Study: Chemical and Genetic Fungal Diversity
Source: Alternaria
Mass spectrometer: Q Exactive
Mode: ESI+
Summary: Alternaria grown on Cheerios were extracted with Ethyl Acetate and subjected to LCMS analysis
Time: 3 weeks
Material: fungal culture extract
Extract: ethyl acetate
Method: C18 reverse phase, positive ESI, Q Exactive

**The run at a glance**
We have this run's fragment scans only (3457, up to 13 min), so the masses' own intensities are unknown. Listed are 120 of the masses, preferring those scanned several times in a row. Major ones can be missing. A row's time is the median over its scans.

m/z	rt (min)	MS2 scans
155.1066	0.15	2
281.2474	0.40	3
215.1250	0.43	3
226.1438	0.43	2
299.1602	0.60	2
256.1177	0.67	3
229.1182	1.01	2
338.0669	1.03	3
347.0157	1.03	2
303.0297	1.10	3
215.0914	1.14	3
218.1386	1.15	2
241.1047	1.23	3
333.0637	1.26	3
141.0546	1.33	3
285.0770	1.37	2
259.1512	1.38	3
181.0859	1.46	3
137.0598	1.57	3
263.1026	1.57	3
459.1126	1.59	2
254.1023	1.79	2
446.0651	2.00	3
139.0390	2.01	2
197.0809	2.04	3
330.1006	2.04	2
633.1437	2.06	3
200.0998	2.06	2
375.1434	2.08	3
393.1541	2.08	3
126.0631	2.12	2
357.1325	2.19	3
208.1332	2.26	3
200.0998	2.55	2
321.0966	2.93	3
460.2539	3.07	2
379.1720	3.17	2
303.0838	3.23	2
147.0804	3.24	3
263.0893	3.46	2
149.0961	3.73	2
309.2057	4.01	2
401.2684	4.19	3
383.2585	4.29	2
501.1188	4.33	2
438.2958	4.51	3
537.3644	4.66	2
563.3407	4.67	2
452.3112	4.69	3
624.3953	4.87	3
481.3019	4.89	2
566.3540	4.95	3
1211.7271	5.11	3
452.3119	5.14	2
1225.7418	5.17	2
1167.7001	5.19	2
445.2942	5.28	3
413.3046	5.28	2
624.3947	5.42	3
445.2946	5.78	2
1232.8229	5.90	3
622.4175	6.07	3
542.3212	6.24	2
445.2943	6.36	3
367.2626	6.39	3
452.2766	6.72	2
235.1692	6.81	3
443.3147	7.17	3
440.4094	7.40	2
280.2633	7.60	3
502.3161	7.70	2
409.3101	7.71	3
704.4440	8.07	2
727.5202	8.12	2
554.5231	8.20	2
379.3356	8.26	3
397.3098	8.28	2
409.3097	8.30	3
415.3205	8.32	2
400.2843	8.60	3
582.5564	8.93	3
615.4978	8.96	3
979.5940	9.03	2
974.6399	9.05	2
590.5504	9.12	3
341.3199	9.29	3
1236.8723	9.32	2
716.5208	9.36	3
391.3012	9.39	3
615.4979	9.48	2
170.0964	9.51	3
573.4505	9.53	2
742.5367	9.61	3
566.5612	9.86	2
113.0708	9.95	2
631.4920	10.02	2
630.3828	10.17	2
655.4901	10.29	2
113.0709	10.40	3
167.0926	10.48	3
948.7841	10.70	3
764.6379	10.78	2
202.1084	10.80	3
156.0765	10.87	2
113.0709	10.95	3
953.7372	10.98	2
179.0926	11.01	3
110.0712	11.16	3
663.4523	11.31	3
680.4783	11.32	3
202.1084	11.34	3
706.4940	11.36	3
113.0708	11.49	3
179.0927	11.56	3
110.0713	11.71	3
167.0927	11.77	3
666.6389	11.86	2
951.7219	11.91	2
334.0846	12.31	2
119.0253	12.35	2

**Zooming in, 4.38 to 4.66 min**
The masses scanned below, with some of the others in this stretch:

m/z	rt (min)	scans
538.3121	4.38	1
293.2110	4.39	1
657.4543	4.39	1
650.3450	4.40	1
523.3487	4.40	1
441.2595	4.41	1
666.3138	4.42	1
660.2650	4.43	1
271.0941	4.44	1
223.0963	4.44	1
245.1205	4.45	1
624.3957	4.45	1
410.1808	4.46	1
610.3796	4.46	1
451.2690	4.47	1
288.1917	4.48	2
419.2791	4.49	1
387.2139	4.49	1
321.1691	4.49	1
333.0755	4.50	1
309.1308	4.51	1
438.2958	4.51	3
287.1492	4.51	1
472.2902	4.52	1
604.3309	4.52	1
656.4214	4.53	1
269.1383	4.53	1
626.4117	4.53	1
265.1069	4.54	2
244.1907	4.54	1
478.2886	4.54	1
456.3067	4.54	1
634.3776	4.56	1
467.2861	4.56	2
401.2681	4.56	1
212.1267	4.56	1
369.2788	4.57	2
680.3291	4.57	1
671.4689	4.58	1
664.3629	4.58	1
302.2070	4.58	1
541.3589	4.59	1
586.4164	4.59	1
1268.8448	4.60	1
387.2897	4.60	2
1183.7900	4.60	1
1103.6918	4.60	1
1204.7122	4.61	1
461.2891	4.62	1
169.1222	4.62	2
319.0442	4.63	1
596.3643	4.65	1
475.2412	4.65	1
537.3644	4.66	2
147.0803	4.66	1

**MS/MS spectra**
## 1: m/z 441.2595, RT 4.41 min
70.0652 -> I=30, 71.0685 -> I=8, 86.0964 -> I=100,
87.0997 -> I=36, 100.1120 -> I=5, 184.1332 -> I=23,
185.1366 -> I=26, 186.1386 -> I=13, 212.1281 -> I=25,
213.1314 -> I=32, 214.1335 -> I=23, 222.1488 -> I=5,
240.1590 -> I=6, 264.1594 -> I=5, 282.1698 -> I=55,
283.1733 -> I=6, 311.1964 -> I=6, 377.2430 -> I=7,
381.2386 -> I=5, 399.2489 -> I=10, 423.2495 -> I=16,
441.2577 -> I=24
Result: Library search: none. No formula scored well. Mass differences fit H2O to 423.2495, C2H2O to 399.2489. Low-mass fragments fit 100.1120 C6H14N+, 86.0964 C5H12N+, 70.0652 C4H8N+. Possible markers: 86.0964 (leucine or isoleucine immonium), 70.0652 (proline immonium).

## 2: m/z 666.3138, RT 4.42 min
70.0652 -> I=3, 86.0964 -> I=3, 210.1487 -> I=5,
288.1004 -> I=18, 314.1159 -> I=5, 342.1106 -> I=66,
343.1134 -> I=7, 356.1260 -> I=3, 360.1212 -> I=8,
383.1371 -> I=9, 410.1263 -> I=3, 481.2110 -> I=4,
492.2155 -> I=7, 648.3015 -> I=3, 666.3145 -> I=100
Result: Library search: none. Ranked ion formulas (unconfirmed): C37H45N3NaO7+ 0.12.

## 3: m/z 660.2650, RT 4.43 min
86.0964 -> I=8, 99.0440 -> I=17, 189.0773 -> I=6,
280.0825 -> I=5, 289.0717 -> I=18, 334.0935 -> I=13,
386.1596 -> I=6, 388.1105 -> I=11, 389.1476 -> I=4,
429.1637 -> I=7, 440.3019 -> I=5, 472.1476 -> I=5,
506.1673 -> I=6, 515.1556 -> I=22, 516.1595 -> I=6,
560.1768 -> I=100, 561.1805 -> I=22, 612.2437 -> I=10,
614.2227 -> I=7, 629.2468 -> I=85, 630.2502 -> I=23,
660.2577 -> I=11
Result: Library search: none. No formula scored well. Low-mass fragments fit 99.0440 C5H7O2+, 86.0964 C5H12N+.

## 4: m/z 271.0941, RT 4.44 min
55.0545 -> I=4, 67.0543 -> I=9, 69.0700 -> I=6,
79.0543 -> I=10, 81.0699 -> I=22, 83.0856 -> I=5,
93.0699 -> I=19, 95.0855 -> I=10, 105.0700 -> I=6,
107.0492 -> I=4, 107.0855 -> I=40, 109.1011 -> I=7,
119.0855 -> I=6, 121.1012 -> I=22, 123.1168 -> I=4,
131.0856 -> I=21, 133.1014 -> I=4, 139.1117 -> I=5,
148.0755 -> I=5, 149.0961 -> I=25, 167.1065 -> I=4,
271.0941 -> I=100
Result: The ion is C14H16NaO4+. This ion alone may not settle the call.
Assigned peaks: 271.0941 precursor; 167.1065 C10H15O2+; 149.0961 C10H13O+; 133.1014 C10H13+; 131.0856 C10H11+; 121.1012 C9H13+; 119.0855 C9H11+; 109.1011 C8H13+; 107.0855 C8H11+; 107.0492 C7H7O+; 105.0700 C8H9+; 95.0855 C7H11+; 93.0699 C7H9+; 83.0856 C6H11+; 81.0699 C6H9+; 79.0543 C6H7+; 69.0700 C5H9+; 67.0543 C5H7+; 55.0545 C4H7+

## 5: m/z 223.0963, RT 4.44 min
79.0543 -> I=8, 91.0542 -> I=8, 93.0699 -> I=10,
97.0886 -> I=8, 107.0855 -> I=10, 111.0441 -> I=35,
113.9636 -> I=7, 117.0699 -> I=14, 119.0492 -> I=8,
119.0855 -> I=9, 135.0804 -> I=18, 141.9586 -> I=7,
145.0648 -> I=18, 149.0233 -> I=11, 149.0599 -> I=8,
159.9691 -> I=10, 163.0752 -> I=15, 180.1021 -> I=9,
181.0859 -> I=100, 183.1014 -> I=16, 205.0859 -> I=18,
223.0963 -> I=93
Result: The ion is C12H15O4+.
Assigned peaks: 223.0963 precursor; 205.0859 C12H13O3+ loss of H2O; 181.0859 C10H13O3+ loss of C2H2O; 163.0752 C10H11O2+ loss of C2H4O2; 149.0599 C9H9O2+ loss of C3H6O2; 149.0233 C8H5O3+ loss of C4H10O; 145.0648 C10H9O+ loss of C2H6O3; 135.0804 C9H11O+ loss of C3H4O3; 119.0855 C9H11+; 119.0492 C8H7O+; 117.0699 C9H9+; 111.0441 C6H7O2+; 107.0855 C8H11+; 93.0699 C7H9+; 91.0542 C7H7+; 79.0543 C6H7+

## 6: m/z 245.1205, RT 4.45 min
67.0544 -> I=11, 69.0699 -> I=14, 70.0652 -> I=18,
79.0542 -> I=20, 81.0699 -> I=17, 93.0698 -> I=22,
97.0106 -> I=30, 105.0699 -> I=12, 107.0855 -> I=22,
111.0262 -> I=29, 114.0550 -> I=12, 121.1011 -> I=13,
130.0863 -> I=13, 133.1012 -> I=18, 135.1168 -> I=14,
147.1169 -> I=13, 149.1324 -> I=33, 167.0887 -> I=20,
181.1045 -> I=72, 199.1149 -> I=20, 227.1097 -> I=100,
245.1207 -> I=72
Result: The ion is best explained as C12H21O3S+.
Assigned peaks: 245.1207 precursor; 227.1097 C12H19O2S+ loss of H2O; 199.1149 C11H19OS+ loss of CH2O2; 181.1045 C11H17S+ loss of CH2O2 + H2O; 167.0887 C10H15S+ loss of C2H6O3; 149.1324 C11H17+ loss of CH4O3S; 147.1169 C11H15+; 135.1168 C10H15+; 133.1012 C10H13+; 121.1011 C9H13+; 111.0262 C6H7S+; 107.0855 C8H11+; 105.0699 C8H9+; 97.0106 C5H5S+; 93.0698 C7H9+; 81.0699 C6H9+; 79.0542 C6H7+; 69.0699 C5H9+; 67.0544 C5H7+

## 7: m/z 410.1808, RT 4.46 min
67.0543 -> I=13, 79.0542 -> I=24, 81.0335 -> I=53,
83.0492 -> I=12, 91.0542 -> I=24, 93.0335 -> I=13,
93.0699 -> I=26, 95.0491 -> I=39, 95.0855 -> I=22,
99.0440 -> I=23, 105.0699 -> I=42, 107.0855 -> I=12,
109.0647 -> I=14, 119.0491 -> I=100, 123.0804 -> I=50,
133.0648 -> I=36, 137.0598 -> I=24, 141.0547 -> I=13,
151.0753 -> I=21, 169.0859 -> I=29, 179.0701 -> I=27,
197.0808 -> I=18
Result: Best ion formula, uncertain: C20H28NO8+.
Assigned peaks: 197.0808 C10H13O4+; 179.0701 C10H11O3+; 169.0859 C9H13O3+; 151.0753 C9H11O2+; 141.0547 C7H9O3+; 137.0598 C8H9O2+; 133.0648 C9H9O+; 123.0804 C8H11O+; 119.0491 C8H7O+; 109.0647 C7H9O+; 107.0855 C8H11+; 105.0699 C8H9+; 99.0440 C5H7O2+; 95.0855 C7H11+; 95.0491 C6H7O+; 93.0699 C7H9+; 93.0335 C6H5O+; 91.0542 C7H7+; 83.0492 C5H7O+; 81.0335 C5H5O+; 79.0542 C6H7+; 67.0543 C5H7+
Candidates for C20H24O8 [M+NH4]+, with the chance of each: Vermiculine, CC(=O)CC1CCC(=O)C=CC(=O)OC(CC(C)=O)CCC(=O)C=CC(=O)O1: 0.21; Vermiculinic acid, CC(=O)C=CCCC(=O)C=CC(=O)OC(CCC(=O)C=CC(=O)O)CC(C)=O: 0.13; something else: 0.66

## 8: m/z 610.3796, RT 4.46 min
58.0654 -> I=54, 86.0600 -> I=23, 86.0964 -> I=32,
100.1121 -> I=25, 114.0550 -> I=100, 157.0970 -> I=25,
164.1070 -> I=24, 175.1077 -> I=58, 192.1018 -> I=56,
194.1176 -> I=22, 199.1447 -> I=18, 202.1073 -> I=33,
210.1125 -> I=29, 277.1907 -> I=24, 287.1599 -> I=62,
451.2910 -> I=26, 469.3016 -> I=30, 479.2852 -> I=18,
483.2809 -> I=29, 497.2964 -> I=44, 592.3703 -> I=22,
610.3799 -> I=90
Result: Tentatively Hydroxydestruxin B, CCC(C)C1NC(=O)C2CCCN2C(=O)C(CC(C)(C)O)OC(=O)CCNC(=O)C(C)N(C)C(=O)C(C(C)C)N(C)C1=O or a related isomer (C30H51N5O8, [M+H]+).
Assigned peaks: 610.3799 precursor; 592.3703 C30H50N5O7+ loss of H2O; 497.2964 C24H41N4O7+; 483.2809 C23H39N4O7+; 479.2852 C24H39N4O6+; 469.3016 C23H41N4O6+; 451.2910 C23H39N4O5+; 287.1599 C13H23N2O5+; 277.1907 C16H25N2O2+; 210.1125 C11H16NO3+; 202.1073 C9H16NO4+; 199.1447 C10H19N2O2+; 194.1176 C11H16NO2+; 192.1018 C11H14NO2+; 175.1077 C7H15N2O3+; 164.1070 C10H14NO+; 157.0970 C7H13N2O2+; 114.0550 C5H8NO2+; 100.1121 C6H14N+; 86.0964 C5H12N+; 86.0600 C4H8NO+; 58.0654 C3H8N+
Candidates for C30H51N5O8 [M+H]+, with the chance of each: Hydroxydestruxin B, CCC(C)C1NC(=O)C2CCCN2C(=O)C(CC(C)(C)O)OC(=O)CCNC(=O)C(C)N(C)C(=O)C(C(C)C)N(C)C1=O: 0.26; something else: 0.74

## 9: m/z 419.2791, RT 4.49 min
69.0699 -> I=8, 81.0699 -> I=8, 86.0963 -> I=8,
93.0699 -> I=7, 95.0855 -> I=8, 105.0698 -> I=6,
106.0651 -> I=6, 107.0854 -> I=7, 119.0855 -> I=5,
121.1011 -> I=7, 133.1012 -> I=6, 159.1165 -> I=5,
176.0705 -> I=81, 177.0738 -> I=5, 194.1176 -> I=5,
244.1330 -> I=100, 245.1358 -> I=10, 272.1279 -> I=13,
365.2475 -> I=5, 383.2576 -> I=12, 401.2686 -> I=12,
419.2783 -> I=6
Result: Best ion formula, uncertain: C25H39O5+. Much of the strong signal is not assigned to this ion.

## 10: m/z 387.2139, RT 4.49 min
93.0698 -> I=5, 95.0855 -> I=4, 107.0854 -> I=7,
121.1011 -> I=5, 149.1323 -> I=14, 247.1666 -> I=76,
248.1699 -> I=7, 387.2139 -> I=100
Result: Likely formula C21H32O5 ([M+Na]+, ion C21H32NaO5+).
Assigned peaks: 387.2139 precursor; 247.1666 C14H24NaO2+; 149.1323 C11H17+; 121.1011 C9H13+; 107.0854 C8H11+; 95.0855 C7H11+; 93.0698 C7H9+
Candidates for C21H32O5 [M+Na]+, with the chance of each: Talarolutin B, CC1CC(=O)C2=C(O1)OC1(C)CCC3C(C)(C)C(O)CC(O)C3(C)C1C2: 0.19; Tricycloalternarene E, CC(CO)CCCC(C)C1=CCC2(C)OC3=C(CC12O)C(=O)C(O)CC3: 0.04; Tricycloalternarene 6b, CC(CCC(O)C(C)(C)O)C1=CCC2(C)OC3=C(CC12)C(=O)C(O)CC3: 0.03; Tricycloalternarene 6a, CC(CCC(O)C(C)(C)O)C1=CCC2(C)OC3=C(CC12)C(=O)CCC3O: 0.03; something else: 0.71

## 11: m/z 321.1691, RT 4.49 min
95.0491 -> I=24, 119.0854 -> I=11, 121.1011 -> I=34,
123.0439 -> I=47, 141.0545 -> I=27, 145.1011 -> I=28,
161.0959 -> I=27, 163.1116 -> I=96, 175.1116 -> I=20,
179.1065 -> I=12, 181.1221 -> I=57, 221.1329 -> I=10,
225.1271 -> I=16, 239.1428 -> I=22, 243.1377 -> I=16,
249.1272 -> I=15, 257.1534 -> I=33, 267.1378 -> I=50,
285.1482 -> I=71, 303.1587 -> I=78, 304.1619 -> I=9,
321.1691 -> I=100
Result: Likely formula C18H24O5 ([M+H]+, ion C18H25O5+).
Assigned peaks: 321.1691 precursor; 303.1587 C18H23O4+ loss of H2O; 285.1482 C18H21O3+ loss of 2 H2O; 267.1378 C18H19O2+ loss of 3 H2O; 257.1534 C17H21O2+ loss of CH2O2 + H2O; 249.1272 C18H17O+; 243.1377 C16H19O2+ loss of C2H6O3; 239.1428 C17H19O+; 225.1271 C16H17O+; 221.1329 C17H17+; 181.1221 C11H17O2+; 179.1065 C11H15O2+; 175.1116 C12H15O+; 163.1116 C11H15O+; 161.0959 C11H13O+; 145.1011 C11H13+; 141.0545 C7H9O3+; 123.0439 C7H7O2+; 121.1011 C9H13+; 119.0854 C9H11+; 95.0491 C6H7O+
Candidates for C18H24O5 [M+H]+, with the chance of each: CC12CCC3C(CCC4(O)C(O)C(=O)C=CC34O)C1CCC2=O: 0.04; Tricycloalternarene L, CC(CCC(=O)O)C1=CCC2(C)OC3=C(CC12)C(=O)CCC3O: 0.03; Tricycloalternarene a, CC(CCC(=O)O)C1=CCC2(C)OC3=C(CC12)C(=O)C(O)CC3: 0.03; something else: 0.90

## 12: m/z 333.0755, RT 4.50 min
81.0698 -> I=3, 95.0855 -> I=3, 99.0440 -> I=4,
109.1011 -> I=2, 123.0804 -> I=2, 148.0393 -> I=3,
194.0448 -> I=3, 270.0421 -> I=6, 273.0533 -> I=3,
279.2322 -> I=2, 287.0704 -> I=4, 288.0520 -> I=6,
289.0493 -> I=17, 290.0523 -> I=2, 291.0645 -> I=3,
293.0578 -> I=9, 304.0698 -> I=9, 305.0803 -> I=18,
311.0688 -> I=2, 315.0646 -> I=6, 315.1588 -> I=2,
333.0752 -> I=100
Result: The ion is C20H13O5+.

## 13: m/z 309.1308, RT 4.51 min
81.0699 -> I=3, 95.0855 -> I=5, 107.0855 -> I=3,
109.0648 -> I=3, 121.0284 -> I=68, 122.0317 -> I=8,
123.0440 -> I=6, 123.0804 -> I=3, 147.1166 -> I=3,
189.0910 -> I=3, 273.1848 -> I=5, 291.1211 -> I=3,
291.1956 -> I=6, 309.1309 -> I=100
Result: Best ion formula, uncertain: C14H22NaO6+. A better scan would help confirm this.
Assigned peaks: 309.1309 precursor; 291.1211 C14H20NaO5+ loss of H2O; 189.0910 C12H13O2+; 147.1166 C11H15+; 123.0804 C8H11O+; 123.0440 C7H7O2+; 121.0284 C7H5O2+; 109.0648 C7H9O+; 107.0855 C8H11+; 95.0855 C7H11+; 81.0699 C6H9+

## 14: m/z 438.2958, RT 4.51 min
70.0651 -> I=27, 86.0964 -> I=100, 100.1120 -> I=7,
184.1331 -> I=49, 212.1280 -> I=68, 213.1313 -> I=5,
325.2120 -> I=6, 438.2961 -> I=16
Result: Likely formula C23H39N3O5 ([M+H]+, ion C23H40N3O5+).
Assigned peaks: 438.2961 precursor; 325.2120 C17H29N2O4+; 212.1280 C11H18NO3+; 184.1331 C10H18NO2+; 100.1120 C6H14N+; 86.0964 C5H12N+; 70.0651 C4H8N+

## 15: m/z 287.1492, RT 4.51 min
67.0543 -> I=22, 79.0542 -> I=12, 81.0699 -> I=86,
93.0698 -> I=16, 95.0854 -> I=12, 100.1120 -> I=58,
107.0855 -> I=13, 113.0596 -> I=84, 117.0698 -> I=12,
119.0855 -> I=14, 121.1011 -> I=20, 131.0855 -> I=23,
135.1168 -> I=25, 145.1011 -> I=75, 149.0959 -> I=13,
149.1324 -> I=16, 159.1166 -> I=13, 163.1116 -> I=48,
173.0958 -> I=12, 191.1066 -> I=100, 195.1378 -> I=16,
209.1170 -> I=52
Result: Likely formula C14H22O6 ([M+H]+, ion C14H23O6+).
Assigned peaks: 209.1170 C12H17O3+ loss of C2H6O3; 195.1378 C12H19O2+ loss of C2H4O4; 191.1066 C12H15O2+; 173.0958 C12H13O+; 163.1116 C11H15O+; 159.1166 C12H15+; 149.1324 C11H17+; 149.0959 C10H13O+; 145.1011 C11H13+; 135.1168 C10H15+; 131.0855 C10H11+; 121.1011 C9H13+; 119.0855 C9H11+; 117.0698 C9H9+; 113.0596 C6H9O2+; 107.0855 C8H11+; 95.0854 C7H11+; 93.0698 C7H9+; 81.0699 C6H9+; 79.0542 C6H7+; 67.0543 C5H7+

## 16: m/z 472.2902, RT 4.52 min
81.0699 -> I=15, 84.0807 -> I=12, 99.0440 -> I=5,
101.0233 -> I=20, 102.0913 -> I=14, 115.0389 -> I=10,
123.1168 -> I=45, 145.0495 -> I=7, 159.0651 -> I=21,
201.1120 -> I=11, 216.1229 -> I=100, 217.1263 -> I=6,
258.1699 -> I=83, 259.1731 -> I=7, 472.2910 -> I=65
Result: Best ion formula, uncertain: C24H42NO8+. A better scan would help confirm this.
Assigned peaks: 472.2910 precursor; 258.1699 C13H24NO4+; 216.1229 C10H18NO4+; 201.1120 C10H17O4+; 159.0651 C7H11O4+; 145.0495 C6H9O4+; 123.1168 C9H15+; 115.0389 C5H7O3+; 102.0913 C5H12NO+; 101.0233 C4H5O3+; 99.0440 C5H7O2+; 84.0807 C5H10N+; 81.0699 C6H9+

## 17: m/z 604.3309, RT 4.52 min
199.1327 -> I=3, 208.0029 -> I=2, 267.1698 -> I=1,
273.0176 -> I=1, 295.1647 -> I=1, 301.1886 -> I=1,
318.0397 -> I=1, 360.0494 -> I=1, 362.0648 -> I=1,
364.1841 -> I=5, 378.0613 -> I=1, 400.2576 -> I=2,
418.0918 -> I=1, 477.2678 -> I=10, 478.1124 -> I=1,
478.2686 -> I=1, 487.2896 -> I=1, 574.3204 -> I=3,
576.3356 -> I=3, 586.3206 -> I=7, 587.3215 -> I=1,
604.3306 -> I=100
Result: Best ion formula, uncertain: C28H47N5NaO8+.
Assigned peaks: 604.3306 precursor; 586.3206 C28H45N5NaO7+ loss of H2O; 576.3356 C27H47N5NaO7+ loss of CO; 574.3204 C27H45N5NaO7+ loss of CH2O; 477.2678 C22H38N4NaO6+; 400.2576 C21H35N3NaO3+; 364.1841 C16H27N3NaO5+; 301.1886 C16H26N2NaO2+; 295.1647 C15H23N2O4+; 267.1698 C14H23N2O3+; 199.1327 C11H19O3+

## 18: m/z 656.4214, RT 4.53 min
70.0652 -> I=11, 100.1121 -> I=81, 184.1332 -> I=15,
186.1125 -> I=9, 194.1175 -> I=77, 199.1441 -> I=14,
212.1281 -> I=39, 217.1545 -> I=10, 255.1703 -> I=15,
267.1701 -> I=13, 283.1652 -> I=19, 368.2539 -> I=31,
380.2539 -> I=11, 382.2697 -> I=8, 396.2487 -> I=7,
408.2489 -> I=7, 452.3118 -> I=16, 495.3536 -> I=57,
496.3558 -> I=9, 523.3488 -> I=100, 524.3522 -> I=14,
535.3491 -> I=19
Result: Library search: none. No formula scored well. Low-mass fragments fit 100.1121 C6H14N+, 70.0652 C4H8N+.

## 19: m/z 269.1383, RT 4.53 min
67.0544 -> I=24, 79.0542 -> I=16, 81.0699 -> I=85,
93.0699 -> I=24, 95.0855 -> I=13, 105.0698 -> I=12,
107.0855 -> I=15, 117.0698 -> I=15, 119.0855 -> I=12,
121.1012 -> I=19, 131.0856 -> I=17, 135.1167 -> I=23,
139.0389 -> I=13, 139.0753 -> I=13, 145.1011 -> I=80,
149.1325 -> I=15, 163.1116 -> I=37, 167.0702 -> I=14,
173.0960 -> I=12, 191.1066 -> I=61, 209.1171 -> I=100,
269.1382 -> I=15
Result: Comes out with scan 15, and together they fit one molecule, C14H22O6, as [M+H]+ there and [M+H-H2O]+ here. The ion is then C14H21O5+.
Assigned peaks: 269.1382 precursor; 209.1171 C12H17O3+ loss of C2H4O2; 191.1066 C12H15O2+ loss of C2H6O3; 173.0960 C12H13O+; 167.0702 C9H11O3+; 163.1116 C11H15O+; 149.1325 C11H17+; 145.1011 C11H13+; 139.0753 C8H11O2+; 139.0389 C7H7O3+; 135.1167 C10H15+; 131.0856 C10H11+; 121.1012 C9H13+; 119.0855 C9H11+; 117.0698 C9H9+; 107.0855 C8H11+; 105.0698 C8H9+; 95.0855 C7H11+; 93.0699 C7H9+; 81.0699 C6H9+; 79.0542 C6H7+; 67.0544 C5H7+

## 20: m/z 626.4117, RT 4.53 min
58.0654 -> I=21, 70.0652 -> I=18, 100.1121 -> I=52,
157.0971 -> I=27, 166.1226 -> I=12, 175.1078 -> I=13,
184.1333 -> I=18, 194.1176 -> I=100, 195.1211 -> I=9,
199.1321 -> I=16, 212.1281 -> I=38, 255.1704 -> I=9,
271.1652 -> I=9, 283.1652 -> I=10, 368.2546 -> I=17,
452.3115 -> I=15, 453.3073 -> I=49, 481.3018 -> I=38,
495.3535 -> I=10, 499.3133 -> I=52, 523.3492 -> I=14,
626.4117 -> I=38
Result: Likely formula C31H55N5O8 ([M+H]+, ion C31H56N5O8+). Class: Peptidomimetics.
Assigned peaks: 626.4117 precursor; 523.3492 C27H47N4O6+; 499.3133 C24H43N4O7+; 495.3535 C26H47N4O5+; 481.3018 C24H41N4O6+; 453.3073 C23H41N4O5+; 452.3115 C24H42N3O5+; 368.2546 C19H34N3O4+; 283.1652 C14H23N2O4+; 271.1652 C13H23N2O4+; 255.1704 C13H23N2O3+; 212.1281 C11H18NO3+; 199.1321 C11H19O3+; 194.1176 C11H16NO2+; 184.1333 C10H18NO2+; 175.1078 C7H15N2O3+; 166.1226 C10H16NO+; 157.0971 C7H13N2O2+; 100.1121 C6H14N+; 70.0652 C4H8N+; 58.0654 C3H8N+

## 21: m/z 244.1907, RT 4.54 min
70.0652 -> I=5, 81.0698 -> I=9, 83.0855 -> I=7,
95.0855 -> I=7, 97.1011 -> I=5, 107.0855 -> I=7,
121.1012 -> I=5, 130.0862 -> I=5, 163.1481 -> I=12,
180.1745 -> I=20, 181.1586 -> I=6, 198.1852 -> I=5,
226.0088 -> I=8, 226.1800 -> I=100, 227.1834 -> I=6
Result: Likely formula C13H25NO3 ([M+H]+, ion C13H26NO3+).
Assigned peaks: 226.1800 C13H24NO2+ loss of H2O; 198.1852 C12H24NO+ loss of CH2O2; 181.1586 C12H21O+ loss of CH5NO2; 180.1745 C12H22N+ loss of CH2O2 + H2O; 163.1481 C12H19+; 130.0862 C6H12NO2+; 121.1012 C9H13+; 107.0855 C8H11+; 97.1011 C7H13+; 95.0855 C7H11+; 83.0855 C6H11+; 81.0698 C6H9+; 70.0652 C4H8N+
Candidates for C13H25NO3 [M+H]+, with the chance of each: 13-amino-13-oxotridecanoic acid, NC(=O)CCCCCCCCCCCC(=O)O (in silico): 0.21; something else: 0.79

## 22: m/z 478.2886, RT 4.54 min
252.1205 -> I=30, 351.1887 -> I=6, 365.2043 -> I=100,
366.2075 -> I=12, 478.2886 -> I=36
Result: Likely formula C23H41N3O6 ([M+Na]+, ion C23H41N3NaO6+).
Assigned peaks: 478.2886 precursor; 365.2043 C17H30N2NaO5+; 351.1887 C16H28N2NaO5+; 252.1205 C11H19NNaO4+

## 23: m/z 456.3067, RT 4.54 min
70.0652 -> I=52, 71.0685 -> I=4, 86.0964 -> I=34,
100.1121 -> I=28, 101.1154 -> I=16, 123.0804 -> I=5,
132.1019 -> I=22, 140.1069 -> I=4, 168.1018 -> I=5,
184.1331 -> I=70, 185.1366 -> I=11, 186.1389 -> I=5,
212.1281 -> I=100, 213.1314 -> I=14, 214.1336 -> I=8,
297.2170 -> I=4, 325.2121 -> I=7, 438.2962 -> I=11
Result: Appears at about the same time as scan 22, and the two masses fit one molecule, C23H41N3O6, as [M+Na]+ there and [M+H]+ here. The ion is then C23H42N3O6+.
Assigned peaks: 438.2962 C23H40N3O5+ loss of H2O; 325.2121 C17H29N2O4+; 297.2170 C16H29N2O3+; 212.1281 C11H18NO3+; 184.1331 C10H18NO2+; 168.1018 C9H14NO2+; 140.1069 C8H14NO+; 132.1019 C6H14NO2+; 123.0804 C8H11O+; 100.1121 C6H14N+; 86.0964 C5H12N+; 70.0652 C4H8N+

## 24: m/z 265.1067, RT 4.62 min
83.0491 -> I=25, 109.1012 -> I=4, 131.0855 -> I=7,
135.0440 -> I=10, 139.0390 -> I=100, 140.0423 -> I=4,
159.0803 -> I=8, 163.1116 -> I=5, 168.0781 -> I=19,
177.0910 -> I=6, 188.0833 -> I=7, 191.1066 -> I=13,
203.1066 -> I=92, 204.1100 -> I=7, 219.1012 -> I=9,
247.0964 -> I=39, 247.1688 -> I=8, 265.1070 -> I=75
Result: The ion is C14H17O5+.
Assigned peaks: 265.1070 precursor; 247.0964 C14H15O4+ loss of H2O; 219.1012 C13H15O3+ loss of CH2O2; 203.1066 C13H15O2+ loss of CH2O3; 191.1066 C12H15O2+ loss of C2H2O3; 177.0910 C11H13O2+ loss of C3H4O3; 168.0781 C9H12O3+•; 163.1116 C11H15O+; 159.0803 C11H11O+; 139.0390 C7H7O3+; 135.0440 C8H7O2+; 131.0855 C10H11+; 109.1012 C8H13+; 83.0491 C5H7O+

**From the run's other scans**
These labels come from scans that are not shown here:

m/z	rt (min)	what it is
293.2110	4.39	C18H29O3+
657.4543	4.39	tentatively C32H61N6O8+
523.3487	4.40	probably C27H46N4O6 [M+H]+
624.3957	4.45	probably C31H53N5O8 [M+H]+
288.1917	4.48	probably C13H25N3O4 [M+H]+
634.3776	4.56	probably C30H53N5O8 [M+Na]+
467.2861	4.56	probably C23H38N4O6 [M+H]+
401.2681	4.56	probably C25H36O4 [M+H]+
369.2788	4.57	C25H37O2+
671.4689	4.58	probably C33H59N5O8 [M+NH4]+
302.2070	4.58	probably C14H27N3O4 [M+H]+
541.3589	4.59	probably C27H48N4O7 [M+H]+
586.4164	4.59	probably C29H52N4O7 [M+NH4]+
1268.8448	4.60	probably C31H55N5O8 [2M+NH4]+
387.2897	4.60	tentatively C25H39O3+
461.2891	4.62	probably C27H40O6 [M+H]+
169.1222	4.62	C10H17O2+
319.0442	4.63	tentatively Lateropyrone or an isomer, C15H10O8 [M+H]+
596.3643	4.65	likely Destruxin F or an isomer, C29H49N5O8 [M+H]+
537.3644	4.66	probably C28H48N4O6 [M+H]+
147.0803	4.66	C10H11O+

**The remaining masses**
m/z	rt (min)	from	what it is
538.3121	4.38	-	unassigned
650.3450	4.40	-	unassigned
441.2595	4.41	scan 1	unassigned
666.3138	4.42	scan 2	unassigned
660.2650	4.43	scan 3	unassigned
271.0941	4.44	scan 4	probably C14H16NaO4+
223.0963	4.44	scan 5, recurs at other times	C12H15O4+ (perhaps background, or a peak's tail)
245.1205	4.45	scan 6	C12H21O3S+
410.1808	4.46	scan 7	tentatively C20H28NO8+
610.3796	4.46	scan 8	tentatively Hydroxydestruxin B or an isomer, C30H51N5O8 [M+H]+
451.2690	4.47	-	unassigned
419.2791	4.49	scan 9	tentatively C25H39O5+ (the spectrum may be mixed)
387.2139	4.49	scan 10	probably C21H32O5 [M+Na]+
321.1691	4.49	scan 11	probably C18H24O5 [M+H]+
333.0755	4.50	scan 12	probably C20H13O5+
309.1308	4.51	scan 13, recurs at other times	tentatively C14H22NaO6+ (perhaps background, or a peak's tail)
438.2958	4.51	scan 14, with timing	probably [M+H-H2O]+ of the molecule that gives 456.3067 (C23H41N3O6)
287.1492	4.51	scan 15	probably C14H22O6 [M+H]+
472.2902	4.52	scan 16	tentatively C24H42NO8+
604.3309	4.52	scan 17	tentatively C28H47N5NaO8+
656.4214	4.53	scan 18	unassigned
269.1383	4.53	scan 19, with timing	probably [M+H-H2O]+ of the molecule that gives 287.1492 (C14H22O6)
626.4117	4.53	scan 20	probably C31H55N5O8 [M+H]+
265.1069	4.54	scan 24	C14H17O5+
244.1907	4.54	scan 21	probably C13H25NO3 [M+H]+
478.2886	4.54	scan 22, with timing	probably [M+Na]+ of the molecule that gives 456.3067 (C23H41N3O6)
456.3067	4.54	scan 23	probably C23H41N3O6 [M+H]+
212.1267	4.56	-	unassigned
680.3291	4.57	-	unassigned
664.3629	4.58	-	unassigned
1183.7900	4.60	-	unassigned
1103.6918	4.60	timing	probably [2M+Na]+ of the molecule that gives 541.3589 (C27H48N4O7)
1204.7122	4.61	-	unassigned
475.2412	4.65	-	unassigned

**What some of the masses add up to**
- At 4.51 min, 2 masses probably come from one molecule, C14H22O6: 287.1492 [M+H]+ and 269.1383 [M+H-H2O]+.
- At 4.54 min, 3 masses probably come from one molecule, C23H41N3O6: 456.3067 [M+H]+, 478.2886 [M+Na]+ and 438.2958 [M+H-H2O]+.
- At 4.59 min, 2 masses probably come from one molecule, C27H48N4O7: 541.3589 [M+H]+ and 1103.6918 [2M+Na]+.